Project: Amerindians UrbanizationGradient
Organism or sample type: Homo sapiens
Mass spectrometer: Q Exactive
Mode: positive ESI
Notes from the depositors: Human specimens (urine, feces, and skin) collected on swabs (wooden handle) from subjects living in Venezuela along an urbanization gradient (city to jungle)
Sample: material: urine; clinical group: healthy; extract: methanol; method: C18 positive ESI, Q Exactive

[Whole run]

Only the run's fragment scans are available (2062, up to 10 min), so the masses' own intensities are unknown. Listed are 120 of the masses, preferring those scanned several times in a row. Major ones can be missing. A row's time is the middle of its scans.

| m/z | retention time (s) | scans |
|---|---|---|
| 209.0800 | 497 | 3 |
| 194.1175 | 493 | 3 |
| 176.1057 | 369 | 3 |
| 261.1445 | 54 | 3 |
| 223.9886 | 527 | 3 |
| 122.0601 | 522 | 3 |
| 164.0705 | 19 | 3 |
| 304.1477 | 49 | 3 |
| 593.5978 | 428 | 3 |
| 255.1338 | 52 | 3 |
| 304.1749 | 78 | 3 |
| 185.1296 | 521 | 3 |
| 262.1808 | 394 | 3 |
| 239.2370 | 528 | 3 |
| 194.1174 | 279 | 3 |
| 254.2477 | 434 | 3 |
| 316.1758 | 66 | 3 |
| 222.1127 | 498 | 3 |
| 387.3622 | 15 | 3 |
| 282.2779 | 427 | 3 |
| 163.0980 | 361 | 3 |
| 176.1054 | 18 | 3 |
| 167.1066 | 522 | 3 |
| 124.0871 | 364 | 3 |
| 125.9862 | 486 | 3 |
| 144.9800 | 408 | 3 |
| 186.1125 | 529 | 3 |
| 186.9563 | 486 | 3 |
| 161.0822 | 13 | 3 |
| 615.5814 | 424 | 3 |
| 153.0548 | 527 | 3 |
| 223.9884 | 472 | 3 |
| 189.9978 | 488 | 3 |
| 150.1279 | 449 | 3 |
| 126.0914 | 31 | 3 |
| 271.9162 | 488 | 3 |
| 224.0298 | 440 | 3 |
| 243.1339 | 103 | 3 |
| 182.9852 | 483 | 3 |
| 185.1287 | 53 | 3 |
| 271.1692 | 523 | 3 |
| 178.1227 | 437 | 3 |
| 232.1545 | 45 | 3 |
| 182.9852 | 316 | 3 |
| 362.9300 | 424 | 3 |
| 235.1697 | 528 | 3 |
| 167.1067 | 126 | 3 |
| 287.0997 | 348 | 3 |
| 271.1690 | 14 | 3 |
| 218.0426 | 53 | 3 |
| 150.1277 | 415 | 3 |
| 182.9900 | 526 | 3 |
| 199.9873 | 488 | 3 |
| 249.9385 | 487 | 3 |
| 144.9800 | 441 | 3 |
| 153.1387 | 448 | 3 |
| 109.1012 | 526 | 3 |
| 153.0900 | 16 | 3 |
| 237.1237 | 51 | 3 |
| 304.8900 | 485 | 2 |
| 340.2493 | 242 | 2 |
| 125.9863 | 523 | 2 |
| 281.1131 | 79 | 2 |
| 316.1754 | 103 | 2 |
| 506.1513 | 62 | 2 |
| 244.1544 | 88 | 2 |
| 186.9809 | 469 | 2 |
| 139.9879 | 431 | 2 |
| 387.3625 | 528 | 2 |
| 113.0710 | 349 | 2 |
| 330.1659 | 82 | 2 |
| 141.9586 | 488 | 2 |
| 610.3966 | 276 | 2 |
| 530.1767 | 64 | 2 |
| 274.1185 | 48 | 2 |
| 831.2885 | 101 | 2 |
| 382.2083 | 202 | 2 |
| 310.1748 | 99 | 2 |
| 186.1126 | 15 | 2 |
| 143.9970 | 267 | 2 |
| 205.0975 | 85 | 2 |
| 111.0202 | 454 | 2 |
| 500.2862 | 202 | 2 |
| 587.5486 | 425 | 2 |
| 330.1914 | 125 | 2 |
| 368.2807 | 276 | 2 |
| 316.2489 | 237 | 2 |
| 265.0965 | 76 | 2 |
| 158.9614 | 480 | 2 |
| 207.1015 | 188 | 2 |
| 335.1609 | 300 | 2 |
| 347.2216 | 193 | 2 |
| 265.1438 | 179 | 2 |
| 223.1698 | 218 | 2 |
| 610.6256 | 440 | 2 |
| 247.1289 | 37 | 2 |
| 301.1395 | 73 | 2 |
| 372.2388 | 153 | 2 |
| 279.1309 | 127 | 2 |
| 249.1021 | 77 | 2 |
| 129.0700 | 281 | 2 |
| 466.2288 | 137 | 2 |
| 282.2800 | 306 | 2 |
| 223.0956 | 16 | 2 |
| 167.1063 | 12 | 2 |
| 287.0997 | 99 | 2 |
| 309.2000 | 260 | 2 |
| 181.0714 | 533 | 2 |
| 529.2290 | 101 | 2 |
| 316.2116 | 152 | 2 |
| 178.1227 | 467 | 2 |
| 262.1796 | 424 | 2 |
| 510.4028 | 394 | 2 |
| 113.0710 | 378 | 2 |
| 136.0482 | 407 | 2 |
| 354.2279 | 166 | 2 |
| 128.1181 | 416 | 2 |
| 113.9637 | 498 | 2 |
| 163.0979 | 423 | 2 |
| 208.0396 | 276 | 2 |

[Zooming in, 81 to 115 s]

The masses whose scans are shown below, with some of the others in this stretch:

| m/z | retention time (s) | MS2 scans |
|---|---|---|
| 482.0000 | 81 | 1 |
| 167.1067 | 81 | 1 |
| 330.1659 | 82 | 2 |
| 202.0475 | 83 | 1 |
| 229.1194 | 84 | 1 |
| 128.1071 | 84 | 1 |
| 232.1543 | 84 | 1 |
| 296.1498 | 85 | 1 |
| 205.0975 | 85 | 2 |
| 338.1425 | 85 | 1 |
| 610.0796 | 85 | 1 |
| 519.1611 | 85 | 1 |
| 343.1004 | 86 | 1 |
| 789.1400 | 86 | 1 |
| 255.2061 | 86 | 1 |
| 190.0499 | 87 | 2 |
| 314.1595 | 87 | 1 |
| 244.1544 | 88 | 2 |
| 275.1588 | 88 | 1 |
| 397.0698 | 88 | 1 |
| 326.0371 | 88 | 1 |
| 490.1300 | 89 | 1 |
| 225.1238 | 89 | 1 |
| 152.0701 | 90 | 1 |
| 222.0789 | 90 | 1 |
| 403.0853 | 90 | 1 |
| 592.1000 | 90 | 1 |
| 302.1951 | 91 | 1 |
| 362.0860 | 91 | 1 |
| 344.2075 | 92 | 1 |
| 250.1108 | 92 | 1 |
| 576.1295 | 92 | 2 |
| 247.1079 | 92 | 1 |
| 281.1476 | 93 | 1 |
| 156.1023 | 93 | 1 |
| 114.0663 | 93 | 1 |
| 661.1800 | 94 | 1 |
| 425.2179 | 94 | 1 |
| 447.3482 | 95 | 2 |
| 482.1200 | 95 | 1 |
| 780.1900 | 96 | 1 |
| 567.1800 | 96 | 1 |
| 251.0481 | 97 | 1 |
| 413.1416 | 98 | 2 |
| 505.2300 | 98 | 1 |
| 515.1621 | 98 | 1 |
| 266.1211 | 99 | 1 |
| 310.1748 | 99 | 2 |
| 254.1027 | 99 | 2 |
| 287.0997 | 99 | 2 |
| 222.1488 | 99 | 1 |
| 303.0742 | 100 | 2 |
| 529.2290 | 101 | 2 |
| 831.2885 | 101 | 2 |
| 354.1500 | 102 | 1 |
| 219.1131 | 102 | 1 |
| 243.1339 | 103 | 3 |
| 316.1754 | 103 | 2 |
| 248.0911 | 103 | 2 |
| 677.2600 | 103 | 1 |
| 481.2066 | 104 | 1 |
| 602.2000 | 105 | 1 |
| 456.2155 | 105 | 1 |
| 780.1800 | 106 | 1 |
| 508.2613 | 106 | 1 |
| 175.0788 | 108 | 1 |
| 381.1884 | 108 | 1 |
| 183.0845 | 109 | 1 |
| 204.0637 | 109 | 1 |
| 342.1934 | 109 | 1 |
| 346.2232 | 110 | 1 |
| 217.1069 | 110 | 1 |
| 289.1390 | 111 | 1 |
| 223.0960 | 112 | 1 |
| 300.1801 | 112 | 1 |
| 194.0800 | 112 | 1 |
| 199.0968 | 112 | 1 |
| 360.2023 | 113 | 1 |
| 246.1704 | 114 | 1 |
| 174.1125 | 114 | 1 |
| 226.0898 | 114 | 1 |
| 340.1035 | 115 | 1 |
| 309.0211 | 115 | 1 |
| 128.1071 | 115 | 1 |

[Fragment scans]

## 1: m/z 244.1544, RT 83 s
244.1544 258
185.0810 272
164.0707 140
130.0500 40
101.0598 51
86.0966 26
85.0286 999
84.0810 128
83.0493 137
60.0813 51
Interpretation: CAR 5:1, C12H22NO4, [M]+ (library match).
Assigned peaks: 244.1544 = C12H22NO4+ (precursor) | 185.0810 = C9H13O4+ | 101.0598 = C5H9O2+ | 85.0286 = C4H5O2+ | 83.0493 = C5H7O+ | 60.0813 = C3H10N+

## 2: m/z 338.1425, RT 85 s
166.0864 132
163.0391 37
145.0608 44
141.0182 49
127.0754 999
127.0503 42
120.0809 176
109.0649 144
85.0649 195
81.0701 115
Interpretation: Likely formula C13H20O9 ([M+NH4]+, ion C13H24NO9+). Estimated probability 0.87.
Assigned peaks: 166.0864 = C9H12NO2+ | 141.0182 = C6H5O4+ | 127.0754 = C7H11O2+ | 109.0649 = C7H9O+ | 85.0649 = C5H9O+ | 81.0701 = C6H9+

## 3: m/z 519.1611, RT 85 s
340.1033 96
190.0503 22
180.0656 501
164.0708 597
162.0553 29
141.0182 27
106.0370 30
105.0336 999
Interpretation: Tentative formulas, best first: C24H27N2O11+ 0.34. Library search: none.

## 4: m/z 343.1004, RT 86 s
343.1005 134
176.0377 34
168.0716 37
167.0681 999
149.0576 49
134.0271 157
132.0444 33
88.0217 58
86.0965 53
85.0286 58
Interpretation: Likely formula C13H20O9 ([M+Na]+, ion C13H20NaO9+). Estimated probability 0.79.
Assigned peaks: 343.1005 = C13H20NaO9+ (precursor) | 167.0681 = C7H12NaO3+ | 149.0576 = C7H10NaO2+ | 85.0286 = C4H5O2+

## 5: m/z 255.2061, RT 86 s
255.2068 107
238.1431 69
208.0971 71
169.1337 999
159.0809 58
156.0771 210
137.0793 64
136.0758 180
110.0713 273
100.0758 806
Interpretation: Ion formula probably C14H27N2O2+. A better scan would help confirm this. Estimated probability 0.64.
Assigned peaks: 255.2068 = C14H27N2O2+ (precursor) | 169.1337 = C9H17N2O+ | 136.0758 = C8H10NO+ | 100.0758 = C5H10NO+

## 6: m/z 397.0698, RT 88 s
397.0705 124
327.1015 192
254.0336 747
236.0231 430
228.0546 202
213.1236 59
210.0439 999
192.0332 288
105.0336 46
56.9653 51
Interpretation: Tentative formulas, best first: C16H17N2O8S+ 0.48. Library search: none.

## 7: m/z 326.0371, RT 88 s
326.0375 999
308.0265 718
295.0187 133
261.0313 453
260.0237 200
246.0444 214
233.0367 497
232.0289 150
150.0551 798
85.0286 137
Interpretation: Likely Urothion, CSc1c(C(O)CO)sc2nc3nc(N)[nH]c(=O)c3nc12 (C11H11N5O3S2, [M+H]+). Estimated probability 0.77.
Candidates for C11H11N5O3S2 [M+H]+, with the chance of each: Urothion, CSc1c(C(O)CO)sc2nc3nc(N)[nH]c(=O)c3nc12 (77%) | none of these (23%)
Assigned peaks: 326.0375 = C11H12N5O3S2+ (precursor) | 308.0265 = C11H10N5O2S2+ | 295.0187 = C10H9N5O2S2+• | 261.0313 = C10H7N5O2S+• | 260.0237 = C10H6N5O2S+ | 246.0444 = C10H8N5OS+ | 233.0367 = C9H7N5OS+• | 232.0289 = C9H6N5OS+ | 150.0551 = C8H8NO2+ | 85.0286 = C4H5O2+

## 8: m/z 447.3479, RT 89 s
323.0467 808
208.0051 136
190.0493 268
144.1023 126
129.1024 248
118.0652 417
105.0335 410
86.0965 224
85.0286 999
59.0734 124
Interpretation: Fragments with one fitting formula: 144.1023 C7H14NO2+, 118.0652 C8H8N+, 86.0965 C5H12N+, 85.0286 C4H5O2+. Formula: undetermined. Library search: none.

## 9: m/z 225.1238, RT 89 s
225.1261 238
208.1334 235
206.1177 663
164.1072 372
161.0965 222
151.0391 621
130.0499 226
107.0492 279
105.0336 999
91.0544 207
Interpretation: Ion formula probably C11H17N2O3+. A better scan would help confirm this. Estimated probability 0.81.
Assigned peaks: 225.1261 = C11H17N2O3+ (precursor) | 164.1072 = C10H14NO+ | 151.0391 = C8H7O3+ | 130.0499 = C5H8NO3+ | 107.0492 = C7H7O+ | 105.0336 = C7H5O+ | 91.0544 = C7H7+

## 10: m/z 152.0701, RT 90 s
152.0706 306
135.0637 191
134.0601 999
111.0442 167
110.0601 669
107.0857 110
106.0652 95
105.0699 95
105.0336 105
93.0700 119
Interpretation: Likely formula C8H9NO2 ([M+H]+, ion C8H10NO2+). Estimated probability 0.87.
Candidates for C8H9NO2 [M+H]+, with the chance of each: Acetaminophen, CC(=O)Nc1ccc(O)cc1 (18%) | 2-Acetamidophenol, CC(=O)Nc1ccccc1O (6%) | none of these (76%)
Assigned peaks: 152.0706 = C8H10NO2+ (precursor) | 134.0601 = C8H8NO+ | 111.0442 = C6H7O2+ | 110.0601 = C6H8NO+ | 106.0652 = C7H8N+ | 105.0336 = C7H5O+ | 93.0700 = C7H9+

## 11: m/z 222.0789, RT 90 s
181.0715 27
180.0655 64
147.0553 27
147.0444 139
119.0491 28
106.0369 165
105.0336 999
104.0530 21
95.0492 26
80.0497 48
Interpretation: Ion formula probably C11H12NO4+. Estimated probability 0.83.
Assigned peaks: 180.0655 = C9H10NO3+ | 147.0444 = C9H7O2+ | 105.0336 = C7H5O+ | 80.0497 = C5H6N+

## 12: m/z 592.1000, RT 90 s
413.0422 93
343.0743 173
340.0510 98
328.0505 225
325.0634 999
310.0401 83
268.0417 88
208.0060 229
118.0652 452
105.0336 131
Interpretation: Fragments with one fitting formula: 118.0652 C8H8N+. Tentative formulas, best first: C22H26NO16S+ 0.26. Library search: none.

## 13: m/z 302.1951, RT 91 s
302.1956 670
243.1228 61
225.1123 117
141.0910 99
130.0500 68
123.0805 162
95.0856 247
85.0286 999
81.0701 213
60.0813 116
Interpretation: Level 3: CAR 8:1;O | C15H27NO5 | [M+H]+.
Assigned peaks: 302.1956 = C15H28NO5+ (precursor) | 243.1228 = C12H19O5+ | 225.1123 = C12H17O4+ | 141.0910 = C8H13O2+ | 130.0500 = C5H8NO3+ | 123.0805 = C8H11O+ | 95.0856 = C7H11+ | 85.0286 = C4H5O2+ | 81.0701 = C6H9+ | 60.0813 = C3H10N+

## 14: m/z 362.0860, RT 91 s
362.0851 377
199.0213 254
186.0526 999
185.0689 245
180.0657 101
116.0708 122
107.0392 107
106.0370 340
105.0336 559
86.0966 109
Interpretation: Likely formula C15H17NO8 ([M+Na]+, ion C15H17NNaO8+). Estimated probability 0.76.
Assigned peaks: 362.0851 = C15H17NNaO8+ (precursor) | 199.0213 = C6H8NaO6+ | 186.0526 = C9H9NNaO2+ | 185.0689 = C8H11NO4+• | 180.0657 = C9H10NO3+ | 116.0708 = C5H10NO2+ | 105.0336 = C7H5O+ | 86.0966 = C5H12N+

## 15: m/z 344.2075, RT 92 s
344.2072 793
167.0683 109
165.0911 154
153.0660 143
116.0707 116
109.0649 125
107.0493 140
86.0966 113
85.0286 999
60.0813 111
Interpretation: [M+H]+ of CAR 10:2;O2, C17H29NO6 (rule-based lipid annotation).
Assigned peaks: 344.2072 = C17H30NO6+ (precursor) | 165.0911 = C10H13O2+ | 116.0707 = C5H10NO2+ | 109.0649 = C7H9O+ | 107.0493 = C7H7O+ | 86.0966 = C5H12N+ | 85.0286 = C4H5O2+ | 60.0813 = C3H10N+

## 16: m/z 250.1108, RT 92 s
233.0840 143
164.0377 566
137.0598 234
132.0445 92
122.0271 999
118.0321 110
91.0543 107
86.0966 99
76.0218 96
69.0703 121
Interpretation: Likely formula C10H19NO4S ([M+H]+, ion C10H20NO4S+). A better scan would help confirm this. Estimated probability 0.90.
Candidates for C10H19NO4S [M+H]+, with the chance of each: N-acetylfelinine*, CC(=O)NC(CSC(C)(C)CCO)C(=O)O (23%) | none of these (77%)
Assigned peaks: 233.0840 = C10H17O4S+ | 164.0377 = C5H10NO3S+ | 137.0598 = C8H9O2+ | 132.0445 = C8H6NO+ | 122.0271 = C3H8NO2S+ | 118.0321 = C4H8NOS+ | 91.0543 = C7H7+ | 86.0966 = C5H12N+ | 76.0218 = C2H6NS+ | 69.0703 = C5H9+

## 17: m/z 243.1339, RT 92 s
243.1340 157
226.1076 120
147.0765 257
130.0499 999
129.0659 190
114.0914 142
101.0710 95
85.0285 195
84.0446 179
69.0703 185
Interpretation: Likely formula C11H18N2O4 ([M+H]+, ion C11H19N2O4+). Estimated probability 0.74.
Assigned peaks: 243.1340 = C11H19N2O4+ (precursor) | 226.1076 = C11H16NO4+ | 147.0765 = C5H11N2O3+ | 130.0499 = C5H8NO3+ | 129.0659 = C5H9N2O2+ | 114.0914 = C6H12NO+ | 101.0710 = C4H9N2O+ | 85.0285 = C4H5O2+ | 84.0446 = C4H6NO+ | 69.0703 = C5H9+

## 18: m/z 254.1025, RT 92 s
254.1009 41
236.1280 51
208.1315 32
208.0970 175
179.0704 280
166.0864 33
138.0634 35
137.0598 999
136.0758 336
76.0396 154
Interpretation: Likely formula C12H15NO5 ([M+H]+, ion C12H16NO5+). Estimated probability 0.97. Class: Carboxylic acids and derivatives.
Assigned peaks: 254.1009 = C12H16NO5+ (precursor) | 208.0970 = C11H14NO3+ | 179.0704 = C10H11O3+ | 137.0598 = C8H9O2+ | 136.0758 = C8H10NO+ | 76.0396 = C2H6NO2+

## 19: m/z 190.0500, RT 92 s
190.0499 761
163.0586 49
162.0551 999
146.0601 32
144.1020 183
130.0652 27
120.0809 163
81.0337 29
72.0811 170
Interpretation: Likely formula C10H7NO3 ([M+H]+, ion C10H8NO3+). Estimated probability 0.96.
Assigned peaks: 190.0499 = C10H8NO3+ (precursor) | 162.0551 = C9H8NO2+

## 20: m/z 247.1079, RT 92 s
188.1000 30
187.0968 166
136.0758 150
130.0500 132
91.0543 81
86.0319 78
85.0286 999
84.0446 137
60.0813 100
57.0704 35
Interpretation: Ion formula C13H15N2O3+; adduct and structure open. Estimated probability 0.96.
Assigned peaks: 136.0758 = C8H10NO+ | 130.0500 = C5H8NO3+ | 91.0543 = C7H7+ | 85.0286 = C4H5O2+ | 84.0446 = C4H6NO+ | 60.0813 = C3H10N+

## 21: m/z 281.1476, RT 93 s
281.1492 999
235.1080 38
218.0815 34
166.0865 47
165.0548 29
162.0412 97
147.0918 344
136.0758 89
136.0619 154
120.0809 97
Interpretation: Formula: undetermined. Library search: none.

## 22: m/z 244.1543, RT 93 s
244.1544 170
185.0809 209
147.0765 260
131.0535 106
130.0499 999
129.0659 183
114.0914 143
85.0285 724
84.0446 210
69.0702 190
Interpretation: [M+H]+ of CAR 5:1, C12H21NO4 (rule-based lipid annotation).
Assigned peaks: 244.1544 = C12H22NO4+ (precursor) | 185.0809 = C9H13O4+ | 130.0499 = C5H8NO3+ | 114.0914 = C6H12NO+ | 85.0285 = C4H5O2+ | 84.0446 = C4H6NO+ | 69.0702 = C5H9+

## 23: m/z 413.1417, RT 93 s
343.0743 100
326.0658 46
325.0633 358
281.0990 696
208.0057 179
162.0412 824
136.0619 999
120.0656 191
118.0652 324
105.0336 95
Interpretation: Tentative: N6-Threonylcarbamoyladenosine (C15H20N6O8, [M+H]+), CC(O)C(NC(=O)Nc1ncnc2c1ncn2C1OC(CO)C(O)C1O)C(=O)O, or a close isomer.
Assigned peaks: 281.0990 = C10H13N6O4+ | 162.0412 = C6H4N5O+ | 136.0619 = C5H6N5+ | 120.0656 = C4H10NO3+

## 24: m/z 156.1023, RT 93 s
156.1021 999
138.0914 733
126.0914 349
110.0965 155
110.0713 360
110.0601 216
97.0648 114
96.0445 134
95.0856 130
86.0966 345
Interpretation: Ion formula C8H14NO2+; adduct and structure open. Estimated probability 0.97.
Assigned peaks: 156.1021 = C8H14NO2+ (precursor) | 138.0914 = C8H12NO+ | 126.0914 = C7H12NO+ | 110.0965 = C7H12N+ | 110.0601 = C6H8NO+ | 97.0648 = C6H9O+ | 96.0445 = C5H6NO+ | 95.0856 = C7H11+ | 86.0966 = C5H12N+

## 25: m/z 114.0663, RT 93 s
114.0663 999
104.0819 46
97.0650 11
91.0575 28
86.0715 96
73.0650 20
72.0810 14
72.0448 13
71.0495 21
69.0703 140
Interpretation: Ion formula probably C4H8N3O+. The call may need more than this one scan.

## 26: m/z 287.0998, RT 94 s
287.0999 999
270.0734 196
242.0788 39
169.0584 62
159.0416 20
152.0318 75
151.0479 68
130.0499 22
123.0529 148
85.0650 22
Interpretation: Formula C13H16N2O4, ion [M+Na]+. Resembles Phenylacetylglutamine (NC(=O)CCC(NC(=O)Cc1ccccc1)C(=O)O) but not peak for peak; possibly an isomer.
Assigned peaks: 287.0999 = C13H16N2NaO4+ (precursor) | 270.0734 = C13H13NNaO4+ | 169.0584 = C5H10N2NaO3+ | 152.0318 = C5H7NNaO3+ | 151.0479 = C5H8N2NaO2+ | 123.0529 = C4H8N2NaO+

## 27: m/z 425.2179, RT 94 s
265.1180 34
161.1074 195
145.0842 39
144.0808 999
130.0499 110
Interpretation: Tentative formulas, best first: C23H29N4O4+ 0.55. If right, neutral C23H28N4O4, [M+H]+. Under C23H29N4O4+: peaks explained: 161.1074 C10H13N2+, 144.0808 C10H10N+, 130.0499 C5H8NO3+. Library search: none.

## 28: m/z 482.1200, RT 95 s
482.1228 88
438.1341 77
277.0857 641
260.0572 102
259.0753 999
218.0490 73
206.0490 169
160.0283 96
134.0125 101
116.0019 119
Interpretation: Tentative formulas, best first: C21H25NO10P+ 0.27. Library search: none.

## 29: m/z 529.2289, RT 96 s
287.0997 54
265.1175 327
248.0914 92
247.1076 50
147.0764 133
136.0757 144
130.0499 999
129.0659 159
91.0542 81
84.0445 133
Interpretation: Appears at about the same time as scan 26, and the two masses fit one molecule, C13H16N2O4, as [M+Na]+ there and [2M+H]+ here. That would make the ion C26H33N4O8+.
Assigned peaks: 287.0997 = C10H15N4O6+ | 265.1175 = C13H17N2O4+ | 248.0914 = C13H14NO4+ | 247.1076 = C13H15N2O3+ | 147.0764 = C5H11N2O3+ | 136.0757 = C8H10NO+ | 130.0499 = C5H8NO3+ | 129.0659 = C5H9N2O2+ | 91.0542 = C7H7+ | 84.0445 = C4H6NO+

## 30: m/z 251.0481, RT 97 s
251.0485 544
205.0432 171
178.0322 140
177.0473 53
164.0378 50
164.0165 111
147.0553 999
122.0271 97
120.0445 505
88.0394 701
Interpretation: Ion formula C11H11N2O3S+; adduct and structure open. Estimated probability 0.99.
Assigned peaks: 251.0485 = C11H11N2O3S+ (precursor) | 205.0432 = C10H9N2OS+ | 178.0322 = C9H8NOS+ | 177.0473 = C9H9N2S+ | 164.0165 = C8H6NOS+ | 147.0553 = C8H7N2O+ | 120.0445 = C7H6NO+ | 88.0394 = C3H6NO2+

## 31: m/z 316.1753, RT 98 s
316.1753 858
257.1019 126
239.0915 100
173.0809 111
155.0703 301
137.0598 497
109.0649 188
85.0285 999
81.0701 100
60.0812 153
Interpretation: [M+H]+ of CAR 8:2;O2, C15H25NO6 (rule-based lipid annotation).
Assigned peaks: 316.1753 = C15H26NO6+ (precursor) | 257.1019 = C12H17O6+ | 239.0915 = C12H15O5+ | 173.0809 = C8H13O4+ | 155.0703 = C8H11O3+ | 137.0598 = C8H9O2+ | 109.0649 = C7H9O+ | 85.0285 = C4H5O2+ | 81.0701 = C6H9+ | 60.0812 = C3H10N+

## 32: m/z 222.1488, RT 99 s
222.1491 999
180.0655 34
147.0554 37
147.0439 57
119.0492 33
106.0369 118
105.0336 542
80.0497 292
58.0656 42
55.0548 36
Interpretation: Likely formula C13H20NO2 ([M]+, ion C13H20NO2+). Estimated probability 0.71.
Candidates for C13H20NO2 [M]+, with the chance of each: 8-pyridin-1-ium-1-yloctanoic acid, O=C(O)CCCCCCC[n+]1ccccc1 (33%) | none of these (67%)
Assigned peaks: 222.1491 = C13H20NO2+ (precursor) | 119.0492 = C8H7O+ | 105.0336 = C7H5O+ | 80.0497 = C5H6N+ | 58.0656 = C3H8N+ | 55.0548 = C4H7+

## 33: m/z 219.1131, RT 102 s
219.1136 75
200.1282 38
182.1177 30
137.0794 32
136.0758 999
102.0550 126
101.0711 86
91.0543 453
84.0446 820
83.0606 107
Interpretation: Likely formula C12H14N2O2 ([M+H]+, ion C12H15N2O2+). Estimated probability 0.86.
Assigned peaks: 219.1136 = C12H15N2O2+ (precursor) | 136.0758 = C8H10NO+ | 102.0550 = C4H8NO2+ | 101.0711 = C4H9N2O+ | 91.0543 = C7H7+ | 84.0446 = C4H6NO+ | 83.0606 = C4H7N2+

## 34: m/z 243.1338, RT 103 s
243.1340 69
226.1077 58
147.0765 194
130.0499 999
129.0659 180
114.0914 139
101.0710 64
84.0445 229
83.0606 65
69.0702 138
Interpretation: Likely formula C11H18N2O4 ([M+H]+, ion C11H19N2O4+). Estimated probability 0.74. Class: Carboxylic acids and derivatives.
Assigned peaks: 243.1340 = C11H19N2O4+ (precursor) | 226.1077 = C11H16NO4+ | 147.0765 = C5H11N2O3+ | 130.0499 = C5H8NO3+ | 129.0659 = C5H9N2O2+ | 114.0914 = C6H12NO+ | 101.0710 = C4H9N2O+ | 84.0445 = C4H6NO+ | 83.0606 = C4H7N2+ | 69.0702 = C5H9+

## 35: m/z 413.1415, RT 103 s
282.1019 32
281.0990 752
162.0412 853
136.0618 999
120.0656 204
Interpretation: [M+H]+, C15H20N6O8, CC(O)C(NC(=O)Nc1ncnc2c1ncn2C1OC(CO)C(O)C1O)C(=O)O, N6-Threonylcarbamoyladenosine [level 2].
Assigned peaks: 281.0990 = C10H13N6O4+ | 162.0412 = C6H4N5O+ | 136.0618 = C5H6N5+ protonated adenine | 120.0656 = C4H10NO3+

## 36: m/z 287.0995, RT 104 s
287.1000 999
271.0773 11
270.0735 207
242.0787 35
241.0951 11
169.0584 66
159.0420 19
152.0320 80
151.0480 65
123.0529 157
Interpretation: Phenylacetylglutamine, C13H16N2O4, [M+Na]+, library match (level 2). SMILES O=C(Cc1ccccc1)NC(CCC(N)=O)C(=O)O.
Assigned peaks: 287.1000 = C13H16N2NaO4+ (precursor) | 270.0735 = C13H13NNaO4+ | 169.0584 = C5H10N2NaO3+ | 152.0320 = C5H7NNaO3+ | 151.0480 = C5H8N2NaO2+ | 123.0529 = C4H8N2NaO+

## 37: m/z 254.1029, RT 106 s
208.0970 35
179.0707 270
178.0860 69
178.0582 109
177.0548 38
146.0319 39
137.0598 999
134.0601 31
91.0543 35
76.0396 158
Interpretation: Likely formula C12H15NO5 ([M+H]+, ion C12H16NO5+). Estimated probability 0.94.
Candidates for C12H15NO5 [M+H]+, with the chance of each: 2-[3-(4-hydroxy-3-methoxyphenyl)propanoylamino]acetic acid, COc1cc(CCC(=O)NCC(=O)O)ccc1O (in silico) (15%) | none of these (85%)
Assigned peaks: 179.0707 = C10H11O3+ | 178.0860 = C10H12NO2+ | 137.0598 = C8H9O2+ | 76.0396 = C2H6NO2+

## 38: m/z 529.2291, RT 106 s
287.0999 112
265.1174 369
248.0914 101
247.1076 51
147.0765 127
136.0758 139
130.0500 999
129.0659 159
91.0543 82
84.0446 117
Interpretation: Appears at about the same time as scan 36, and together they fit one molecule, C13H16N2O4, as [M+Na]+ there and [2M+H]+ here. The ion is then C26H33N4O8+.
Assigned peaks: 287.0999 = C10H15N4O6+ | 265.1174 = C13H17N2O4+ | 248.0914 = C13H14NO4+ | 247.1076 = C13H15N2O3+ | 147.0765 = C5H11N2O3+ | 136.0758 = C8H10NO+ | 130.0500 = C5H8NO3+ | 129.0659 = C5H9N2O2+ | 91.0543 = C7H7+ | 84.0446 = C4H6NO+

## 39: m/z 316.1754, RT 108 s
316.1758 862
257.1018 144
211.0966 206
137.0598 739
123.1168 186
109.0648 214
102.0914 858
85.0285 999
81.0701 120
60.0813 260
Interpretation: CAR 8:2;O2, C15H25NO6, [M+H]+; acylcarnitine by its class-specific fragments.
Assigned peaks: 316.1758 = C15H26NO6+ (precursor) | 257.1018 = C12H17O6+ | 211.0966 = C11H15O4+ | 137.0598 = C8H9O2+ | 123.1168 = C9H15+ | 109.0648 = C7H9O+ | 102.0914 = C5H12NO+ | 85.0285 = C4H5O2+ | 81.0701 = C6H9+ | 60.0813 = C3H10N+

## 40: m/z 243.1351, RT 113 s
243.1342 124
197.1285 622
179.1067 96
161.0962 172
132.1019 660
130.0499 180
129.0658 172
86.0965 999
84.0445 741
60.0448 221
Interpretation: Ion formula C11H19N2O4+; adduct and structure open. Estimated probability 1.00.
Assigned peaks: 243.1342 = C11H19N2O4+ (precursor) | 197.1285 = C10H17N2O2+ | 132.1019 = C6H14NO2+ | 130.0499 = C5H8NO3+ | 129.0658 = C5H9N2O2+ | 86.0965 = C5H12N+ | 84.0445 = C4H6NO+ | 60.0448 = C2H6NO+

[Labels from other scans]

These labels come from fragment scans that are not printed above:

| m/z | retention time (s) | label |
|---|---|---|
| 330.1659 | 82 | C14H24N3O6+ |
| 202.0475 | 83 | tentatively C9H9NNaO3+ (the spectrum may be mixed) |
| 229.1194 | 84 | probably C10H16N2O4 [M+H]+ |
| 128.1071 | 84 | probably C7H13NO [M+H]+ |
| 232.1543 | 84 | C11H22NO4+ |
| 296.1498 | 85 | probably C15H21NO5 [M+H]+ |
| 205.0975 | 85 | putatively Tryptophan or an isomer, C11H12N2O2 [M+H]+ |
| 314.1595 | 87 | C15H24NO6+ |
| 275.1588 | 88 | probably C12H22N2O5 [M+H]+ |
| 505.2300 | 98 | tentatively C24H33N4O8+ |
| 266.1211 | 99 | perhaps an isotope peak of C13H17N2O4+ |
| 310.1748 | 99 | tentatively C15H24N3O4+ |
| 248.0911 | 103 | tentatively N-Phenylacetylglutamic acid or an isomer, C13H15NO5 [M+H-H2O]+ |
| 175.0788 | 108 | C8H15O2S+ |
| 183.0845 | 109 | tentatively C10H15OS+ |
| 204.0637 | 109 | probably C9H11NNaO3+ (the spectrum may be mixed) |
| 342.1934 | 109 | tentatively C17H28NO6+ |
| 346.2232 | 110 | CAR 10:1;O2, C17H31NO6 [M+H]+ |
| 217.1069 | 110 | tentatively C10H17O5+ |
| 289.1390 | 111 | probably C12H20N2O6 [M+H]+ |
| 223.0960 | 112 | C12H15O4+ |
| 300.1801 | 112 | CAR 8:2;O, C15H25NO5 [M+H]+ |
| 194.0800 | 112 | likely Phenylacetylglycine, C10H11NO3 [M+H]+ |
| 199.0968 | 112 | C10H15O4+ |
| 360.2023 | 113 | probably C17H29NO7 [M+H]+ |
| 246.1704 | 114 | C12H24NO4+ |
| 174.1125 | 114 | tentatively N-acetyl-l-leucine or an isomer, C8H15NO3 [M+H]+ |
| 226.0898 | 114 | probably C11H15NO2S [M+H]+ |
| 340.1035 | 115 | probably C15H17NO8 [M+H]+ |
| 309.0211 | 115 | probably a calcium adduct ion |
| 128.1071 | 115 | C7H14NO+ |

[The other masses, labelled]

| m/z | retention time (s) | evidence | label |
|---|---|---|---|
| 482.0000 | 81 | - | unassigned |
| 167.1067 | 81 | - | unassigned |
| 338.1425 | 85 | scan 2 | probably C13H20O9 [M+NH4]+ |
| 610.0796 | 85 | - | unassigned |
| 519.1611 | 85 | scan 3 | unassigned |
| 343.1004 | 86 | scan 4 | probably C13H20O9 [M+Na]+ |
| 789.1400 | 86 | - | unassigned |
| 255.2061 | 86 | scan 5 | tentatively C14H27N2O2+ |
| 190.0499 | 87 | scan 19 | probably C10H7NO3 [M+H]+ |
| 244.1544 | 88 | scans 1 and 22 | putatively CAR 5:1, C12H22NO4 [M]+ |
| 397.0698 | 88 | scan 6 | unassigned |
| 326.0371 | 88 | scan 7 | likely Urothion, C11H11N5O3S2 [M+H]+ |
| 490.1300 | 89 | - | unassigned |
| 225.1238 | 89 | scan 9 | tentatively C11H17N2O3+ |
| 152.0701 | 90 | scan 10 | probably C8H9NO2 [M+H]+ |
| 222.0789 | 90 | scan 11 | tentatively C11H12NO4+ |
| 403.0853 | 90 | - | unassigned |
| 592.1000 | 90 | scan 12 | unassigned |
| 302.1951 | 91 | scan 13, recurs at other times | CAR 8:1;O, C15H27NO5 [M+H]+ (perhaps background, or a peak's tail) |
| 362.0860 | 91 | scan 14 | probably C15H17NO8 [M+Na]+ |
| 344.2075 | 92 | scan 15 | CAR 10:2;O2, C17H29NO6 [M+H]+ |
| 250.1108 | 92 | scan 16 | probably C10H19NO4S [M+H]+ |
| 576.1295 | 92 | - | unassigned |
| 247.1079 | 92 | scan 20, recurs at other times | C13H15N2O3+ (perhaps background, or a peak's tail) |
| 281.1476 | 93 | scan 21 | unassigned |
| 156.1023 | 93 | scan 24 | C8H14NO2+ |
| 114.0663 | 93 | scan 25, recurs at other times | tentatively C4H8N3O+ (perhaps background, or a peak's tail) |
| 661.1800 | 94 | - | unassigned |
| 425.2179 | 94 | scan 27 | unassigned |
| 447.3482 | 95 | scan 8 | unassigned |
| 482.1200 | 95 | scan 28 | unassigned |
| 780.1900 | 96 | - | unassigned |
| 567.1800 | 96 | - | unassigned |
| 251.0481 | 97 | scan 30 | C11H11N2O3S+ |
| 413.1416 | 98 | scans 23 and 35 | putatively N6-Threonylcarbamoyladenosine, C15H20N6O8 [M+H]+ |
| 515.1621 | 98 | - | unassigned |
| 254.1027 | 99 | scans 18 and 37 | probably C12H15NO5 [M+H]+ |
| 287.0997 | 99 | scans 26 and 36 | putatively Phenylacetylglutamine, C13H16N2O4 [M+Na]+ |
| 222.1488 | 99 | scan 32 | probably C13H20NO2 [M]+ |
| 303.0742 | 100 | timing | probably [M+K]+ of the molecule that gives 287.0997 (putatively Phenylacetylglutamine) |
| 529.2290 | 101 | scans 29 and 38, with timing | probably [2M+H]+ of the molecule that gives 287.0997 (putatively Phenylacetylglutamine) |
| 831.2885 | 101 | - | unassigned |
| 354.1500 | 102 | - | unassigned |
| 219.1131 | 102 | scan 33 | probably C12H14N2O2 [M+H]+ |
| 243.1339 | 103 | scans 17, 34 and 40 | probably C11H18N2O4 [M+H]+ |
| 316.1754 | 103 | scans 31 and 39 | CAR 8:2;O2, C15H25NO6 [M+H]+ |
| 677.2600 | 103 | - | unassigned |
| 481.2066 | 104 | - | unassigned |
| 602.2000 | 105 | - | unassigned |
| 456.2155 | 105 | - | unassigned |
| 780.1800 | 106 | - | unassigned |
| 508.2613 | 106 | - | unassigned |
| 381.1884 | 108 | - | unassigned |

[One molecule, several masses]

- At 99 s, 3 masses probably come from one molecule, putatively Phenylacetylglutamine (C13H16N2O4): 287.0997 [M+Na]+, 303.0742 [M+K]+ and 529.2290 [2M+H]+.